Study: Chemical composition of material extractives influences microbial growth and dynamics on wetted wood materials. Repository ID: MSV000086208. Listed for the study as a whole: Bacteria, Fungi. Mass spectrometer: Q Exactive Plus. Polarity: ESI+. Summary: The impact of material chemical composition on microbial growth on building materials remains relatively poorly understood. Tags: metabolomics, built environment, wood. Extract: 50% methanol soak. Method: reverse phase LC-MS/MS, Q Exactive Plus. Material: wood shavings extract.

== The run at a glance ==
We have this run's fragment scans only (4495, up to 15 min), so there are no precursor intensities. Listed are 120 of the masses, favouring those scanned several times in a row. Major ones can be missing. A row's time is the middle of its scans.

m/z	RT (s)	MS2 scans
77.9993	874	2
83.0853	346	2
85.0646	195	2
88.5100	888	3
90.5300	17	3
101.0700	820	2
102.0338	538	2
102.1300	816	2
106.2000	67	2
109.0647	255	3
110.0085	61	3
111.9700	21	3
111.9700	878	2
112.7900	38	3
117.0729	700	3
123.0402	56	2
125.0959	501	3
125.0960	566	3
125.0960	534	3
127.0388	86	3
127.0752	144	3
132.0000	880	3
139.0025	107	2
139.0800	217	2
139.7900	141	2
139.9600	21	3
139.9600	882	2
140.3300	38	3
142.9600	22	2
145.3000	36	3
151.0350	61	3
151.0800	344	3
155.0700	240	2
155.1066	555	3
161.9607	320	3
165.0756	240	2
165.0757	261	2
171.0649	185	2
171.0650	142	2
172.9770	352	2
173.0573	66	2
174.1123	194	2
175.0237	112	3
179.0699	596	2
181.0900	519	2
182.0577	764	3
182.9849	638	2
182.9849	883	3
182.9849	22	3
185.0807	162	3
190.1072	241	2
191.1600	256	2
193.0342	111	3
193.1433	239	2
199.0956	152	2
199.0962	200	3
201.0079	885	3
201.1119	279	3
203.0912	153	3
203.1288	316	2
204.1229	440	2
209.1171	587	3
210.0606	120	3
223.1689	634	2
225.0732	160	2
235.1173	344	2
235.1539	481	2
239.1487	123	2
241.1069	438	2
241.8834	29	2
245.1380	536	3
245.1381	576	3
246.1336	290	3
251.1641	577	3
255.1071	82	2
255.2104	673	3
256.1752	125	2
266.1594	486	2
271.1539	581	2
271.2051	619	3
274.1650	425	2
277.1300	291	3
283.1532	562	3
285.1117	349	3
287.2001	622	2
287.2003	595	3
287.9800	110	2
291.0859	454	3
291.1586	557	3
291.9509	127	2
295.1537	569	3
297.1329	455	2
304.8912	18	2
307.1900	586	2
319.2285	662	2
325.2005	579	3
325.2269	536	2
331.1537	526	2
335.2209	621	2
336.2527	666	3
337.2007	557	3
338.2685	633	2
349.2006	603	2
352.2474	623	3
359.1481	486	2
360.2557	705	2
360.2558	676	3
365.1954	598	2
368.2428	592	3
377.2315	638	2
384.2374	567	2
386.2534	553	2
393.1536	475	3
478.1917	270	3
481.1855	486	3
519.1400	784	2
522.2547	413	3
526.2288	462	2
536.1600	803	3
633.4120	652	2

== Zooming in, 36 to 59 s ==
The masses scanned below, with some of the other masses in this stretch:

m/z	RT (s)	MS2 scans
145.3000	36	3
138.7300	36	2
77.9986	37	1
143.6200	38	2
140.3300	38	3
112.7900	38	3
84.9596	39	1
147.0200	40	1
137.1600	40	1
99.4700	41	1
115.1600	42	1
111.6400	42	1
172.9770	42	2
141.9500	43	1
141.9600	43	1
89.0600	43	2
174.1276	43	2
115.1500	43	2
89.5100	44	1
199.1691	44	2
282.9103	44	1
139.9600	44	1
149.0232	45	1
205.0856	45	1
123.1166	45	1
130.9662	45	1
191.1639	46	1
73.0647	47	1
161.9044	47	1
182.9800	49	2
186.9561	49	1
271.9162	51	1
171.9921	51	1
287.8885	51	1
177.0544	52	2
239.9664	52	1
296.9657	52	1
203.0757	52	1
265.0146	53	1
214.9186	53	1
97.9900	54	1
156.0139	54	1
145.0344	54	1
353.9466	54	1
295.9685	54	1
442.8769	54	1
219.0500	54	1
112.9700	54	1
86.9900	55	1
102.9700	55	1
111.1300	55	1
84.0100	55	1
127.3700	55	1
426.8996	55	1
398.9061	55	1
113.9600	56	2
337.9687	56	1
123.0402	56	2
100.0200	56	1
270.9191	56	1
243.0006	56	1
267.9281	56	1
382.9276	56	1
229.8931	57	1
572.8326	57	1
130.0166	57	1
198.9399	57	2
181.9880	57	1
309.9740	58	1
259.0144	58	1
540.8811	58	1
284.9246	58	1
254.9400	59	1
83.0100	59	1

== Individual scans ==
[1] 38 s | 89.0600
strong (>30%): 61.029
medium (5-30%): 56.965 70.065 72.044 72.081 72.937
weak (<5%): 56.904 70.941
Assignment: Composition C4H9O2+; not identified further. Possibly formed in the source.
Peaks: m/z 61.029 C2H5O2+ (loss of C2H4)

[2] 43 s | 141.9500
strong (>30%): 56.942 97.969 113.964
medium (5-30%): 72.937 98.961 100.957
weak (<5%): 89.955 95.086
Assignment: Reads as inorganic or metal-containing ion.

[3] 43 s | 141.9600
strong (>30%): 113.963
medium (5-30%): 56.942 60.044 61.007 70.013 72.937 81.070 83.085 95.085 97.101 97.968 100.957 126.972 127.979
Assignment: No confident formula. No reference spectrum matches.

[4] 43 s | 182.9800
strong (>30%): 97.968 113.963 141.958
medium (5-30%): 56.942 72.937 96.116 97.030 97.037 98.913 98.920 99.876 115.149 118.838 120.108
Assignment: Reads as inorganic or metal-containing ion.

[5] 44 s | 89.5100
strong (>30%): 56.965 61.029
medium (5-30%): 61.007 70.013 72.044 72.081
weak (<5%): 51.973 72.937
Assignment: No confident formula. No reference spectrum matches.

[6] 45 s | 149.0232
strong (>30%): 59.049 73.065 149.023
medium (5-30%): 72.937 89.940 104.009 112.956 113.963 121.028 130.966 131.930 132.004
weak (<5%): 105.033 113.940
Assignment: Best ion formula, uncertain: C8H5O3+. The call may need more than this one scan. Some main peaks are unassigned, so the spectrum may be mixed.

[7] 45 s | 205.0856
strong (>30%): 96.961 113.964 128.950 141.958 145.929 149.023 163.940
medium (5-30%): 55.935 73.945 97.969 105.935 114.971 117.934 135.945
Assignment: Best ion formula, uncertain: C12H13O3+. Some main peaks are unassigned, so the spectrum may be mixed.

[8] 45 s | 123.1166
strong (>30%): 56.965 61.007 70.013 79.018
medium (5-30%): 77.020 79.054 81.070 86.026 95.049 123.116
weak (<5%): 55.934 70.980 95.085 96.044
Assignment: Best ion formula, uncertain: C9H15+. The call may need more than this one scan. Some main peaks are unassigned, so the spectrum may be mixed.

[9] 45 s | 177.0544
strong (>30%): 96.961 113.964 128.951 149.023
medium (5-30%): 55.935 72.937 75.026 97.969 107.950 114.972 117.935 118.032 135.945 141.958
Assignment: Tentatively Monoethyl phthalate, CCOC(=O)c1ccccc1C(=O)O (C10H10O4, [M+H-H2O]+). Some main peaks are unassigned, so the spectrum may be mixed.

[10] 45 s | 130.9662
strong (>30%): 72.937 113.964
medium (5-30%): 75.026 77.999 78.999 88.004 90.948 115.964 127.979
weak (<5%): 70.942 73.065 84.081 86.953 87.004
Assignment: Reads as iron adduct ion (FeC2H5NO2+).

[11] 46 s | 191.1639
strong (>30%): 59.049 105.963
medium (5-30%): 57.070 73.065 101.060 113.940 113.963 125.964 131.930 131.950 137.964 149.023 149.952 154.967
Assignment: Likely formula C10H22O3 ([M+H]+, ion C10H23O3+). Likely class: Organooxygen compounds.
Peaks: m/z 101.060 C5H9O2+ | m/z 73.065 C4H9O+ | m/z 59.049 C3H7O+ | m/z 57.070 C4H9+
Possible structures for C10H22O3 [M+H]+ (probability): 18% 1-(1-butoxypropan-2-yloxy)propan-2-ol, CCCCOCC(C)OCC(C)O | 5% 2-(2-butoxypropoxy)propan-1-ol, CCCCOC(C)COC(C)CO | 77% none of these

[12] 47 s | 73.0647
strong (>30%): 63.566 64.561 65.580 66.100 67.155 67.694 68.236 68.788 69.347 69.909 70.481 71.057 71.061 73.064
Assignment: Best ion formula, uncertain: C4H9O+. Possibly formed in the source.

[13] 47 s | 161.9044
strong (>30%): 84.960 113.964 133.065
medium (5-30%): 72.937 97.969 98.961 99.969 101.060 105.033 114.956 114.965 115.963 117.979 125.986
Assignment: Reads as inorganic or metal-containing ion.

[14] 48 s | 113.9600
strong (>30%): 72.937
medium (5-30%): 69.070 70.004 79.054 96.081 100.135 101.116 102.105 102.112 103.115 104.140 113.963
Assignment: Reads as inorganic or metal-containing ion. A better scan would help confirm this.

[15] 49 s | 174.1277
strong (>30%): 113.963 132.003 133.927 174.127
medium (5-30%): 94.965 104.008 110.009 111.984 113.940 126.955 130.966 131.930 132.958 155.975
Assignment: Best ion formula, uncertain: C12H16N+. The call may need more than this one scan. Some main peaks are unassigned, so the spectrum may be mixed.

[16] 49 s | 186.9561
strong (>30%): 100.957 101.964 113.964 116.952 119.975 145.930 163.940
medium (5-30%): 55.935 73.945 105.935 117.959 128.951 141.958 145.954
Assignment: Reads as inorganic or metal-containing ion.

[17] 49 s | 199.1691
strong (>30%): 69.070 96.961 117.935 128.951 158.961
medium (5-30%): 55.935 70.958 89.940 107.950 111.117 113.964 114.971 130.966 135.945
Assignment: Best ion formula, uncertain: C12H23O2+. Some main peaks are unassigned, so the spectrum may be mixed.

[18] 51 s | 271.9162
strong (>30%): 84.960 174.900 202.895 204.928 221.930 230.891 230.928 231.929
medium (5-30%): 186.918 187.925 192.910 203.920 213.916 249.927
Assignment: Reads as inorganic or metal-containing ion. A better scan would help confirm this.

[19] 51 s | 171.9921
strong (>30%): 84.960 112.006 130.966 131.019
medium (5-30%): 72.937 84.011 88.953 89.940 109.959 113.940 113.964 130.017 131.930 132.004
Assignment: Reads as inorganic or metal-containing ion.

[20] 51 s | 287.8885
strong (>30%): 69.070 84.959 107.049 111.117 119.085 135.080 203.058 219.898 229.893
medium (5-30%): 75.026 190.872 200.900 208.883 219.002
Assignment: Reads as inorganic or metal-containing ion. A better scan would help confirm this.

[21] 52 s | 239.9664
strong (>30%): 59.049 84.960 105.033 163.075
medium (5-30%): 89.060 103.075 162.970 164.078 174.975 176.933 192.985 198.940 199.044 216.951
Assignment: Reads as inorganic or metal-containing ion. A better scan would help confirm this.

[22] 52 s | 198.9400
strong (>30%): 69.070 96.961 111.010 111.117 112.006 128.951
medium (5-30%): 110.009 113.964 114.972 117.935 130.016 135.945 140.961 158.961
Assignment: No confident formula. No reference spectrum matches.

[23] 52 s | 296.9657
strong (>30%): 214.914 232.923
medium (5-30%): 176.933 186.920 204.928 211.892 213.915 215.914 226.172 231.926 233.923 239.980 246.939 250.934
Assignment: Reads as inorganic or metal-containing ion.

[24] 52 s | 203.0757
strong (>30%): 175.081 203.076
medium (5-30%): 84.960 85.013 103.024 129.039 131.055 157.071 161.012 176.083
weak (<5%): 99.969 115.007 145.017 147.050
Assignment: Neutral losses: CO to 175.081, CH2O2 to 157.071. No confident formula. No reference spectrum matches.

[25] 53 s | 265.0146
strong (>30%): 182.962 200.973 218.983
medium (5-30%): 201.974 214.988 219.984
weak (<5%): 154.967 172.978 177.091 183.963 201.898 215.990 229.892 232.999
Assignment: Reads as inorganic or metal-containing ion.

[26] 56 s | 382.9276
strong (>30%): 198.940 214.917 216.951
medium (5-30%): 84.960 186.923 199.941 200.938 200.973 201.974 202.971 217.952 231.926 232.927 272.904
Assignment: Reads as inorganic or metal-containing ion.

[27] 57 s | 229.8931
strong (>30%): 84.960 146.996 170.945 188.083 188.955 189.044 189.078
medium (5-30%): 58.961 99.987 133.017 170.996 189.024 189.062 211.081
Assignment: No confident formula. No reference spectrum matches.

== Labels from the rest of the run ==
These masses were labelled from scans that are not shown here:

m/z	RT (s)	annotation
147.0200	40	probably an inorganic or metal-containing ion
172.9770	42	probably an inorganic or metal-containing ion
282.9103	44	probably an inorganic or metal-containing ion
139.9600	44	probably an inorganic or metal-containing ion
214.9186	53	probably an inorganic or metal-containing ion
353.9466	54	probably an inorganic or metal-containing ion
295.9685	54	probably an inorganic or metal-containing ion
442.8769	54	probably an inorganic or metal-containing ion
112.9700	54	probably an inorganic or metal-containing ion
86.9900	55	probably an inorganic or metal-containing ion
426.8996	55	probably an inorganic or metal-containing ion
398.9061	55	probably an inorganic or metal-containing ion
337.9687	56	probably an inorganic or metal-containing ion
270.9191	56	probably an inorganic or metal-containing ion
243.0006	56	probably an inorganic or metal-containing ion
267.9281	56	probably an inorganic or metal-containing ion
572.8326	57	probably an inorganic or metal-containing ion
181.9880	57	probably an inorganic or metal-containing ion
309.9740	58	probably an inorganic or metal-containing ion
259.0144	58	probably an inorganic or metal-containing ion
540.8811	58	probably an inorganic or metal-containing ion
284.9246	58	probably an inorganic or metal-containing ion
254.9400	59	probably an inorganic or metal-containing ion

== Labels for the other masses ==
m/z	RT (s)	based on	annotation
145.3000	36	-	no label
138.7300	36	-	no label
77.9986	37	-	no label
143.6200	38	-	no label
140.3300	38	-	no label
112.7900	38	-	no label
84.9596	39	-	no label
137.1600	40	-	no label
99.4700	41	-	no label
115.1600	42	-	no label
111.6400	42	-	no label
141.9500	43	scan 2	probably an inorganic or metal-containing ion
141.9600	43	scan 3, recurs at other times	no label (perhaps background, or a peak's tail)
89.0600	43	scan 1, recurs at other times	C4H9O2+ (perhaps background, or a peak's tail)
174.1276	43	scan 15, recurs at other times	tentatively C12H16N+ (the spectrum may be mixed) (perhaps background, or a peak's tail)
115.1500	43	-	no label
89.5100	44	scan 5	no label
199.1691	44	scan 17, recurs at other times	tentatively C12H23O2+ (the spectrum may be mixed) (perhaps background, or a peak's tail)
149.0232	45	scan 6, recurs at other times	tentatively C8H5O3+ (the spectrum may be mixed) (perhaps background, or a peak's tail)
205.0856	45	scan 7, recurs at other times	tentatively C12H13O3+ (the spectrum may be mixed) (perhaps background, or a peak's tail)
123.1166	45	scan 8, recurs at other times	tentatively C9H15+ (the spectrum may be mixed) (perhaps background, or a peak's tail)
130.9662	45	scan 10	probably an iron adduct ion
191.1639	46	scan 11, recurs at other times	probably C10H22O3 [M+H]+ (perhaps background, or a peak's tail)
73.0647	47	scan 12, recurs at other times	tentatively C4H9O+ (perhaps background, or a peak's tail)
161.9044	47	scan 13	probably an inorganic or metal-containing ion
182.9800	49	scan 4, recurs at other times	probably an inorganic or metal-containing ion (perhaps background, or a peak's tail)
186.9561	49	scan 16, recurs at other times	probably an inorganic or metal-containing ion (perhaps background, or a peak's tail)
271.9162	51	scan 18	probably an inorganic or metal-containing ion
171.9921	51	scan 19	probably an inorganic or metal-containing ion
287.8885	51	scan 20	probably an inorganic or metal-containing ion
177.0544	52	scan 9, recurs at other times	tentatively Monoethyl phthalate, C10H10O4 [M+H-H2O]+ (the spectrum may be mixed), usually a lab contaminant (perhaps background, or a peak's tail)
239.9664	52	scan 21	probably an inorganic or metal-containing ion
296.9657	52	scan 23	probably an inorganic or metal-containing ion
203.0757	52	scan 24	no label
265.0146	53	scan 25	probably an inorganic or metal-containing ion
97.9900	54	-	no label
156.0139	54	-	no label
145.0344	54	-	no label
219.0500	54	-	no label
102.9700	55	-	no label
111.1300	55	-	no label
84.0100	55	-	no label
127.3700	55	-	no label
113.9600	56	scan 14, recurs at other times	probably an inorganic or metal-containing ion (perhaps background, or a peak's tail)
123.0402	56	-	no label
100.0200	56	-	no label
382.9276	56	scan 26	probably an inorganic or metal-containing ion
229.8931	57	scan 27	no label
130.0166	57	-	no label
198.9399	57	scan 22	no label
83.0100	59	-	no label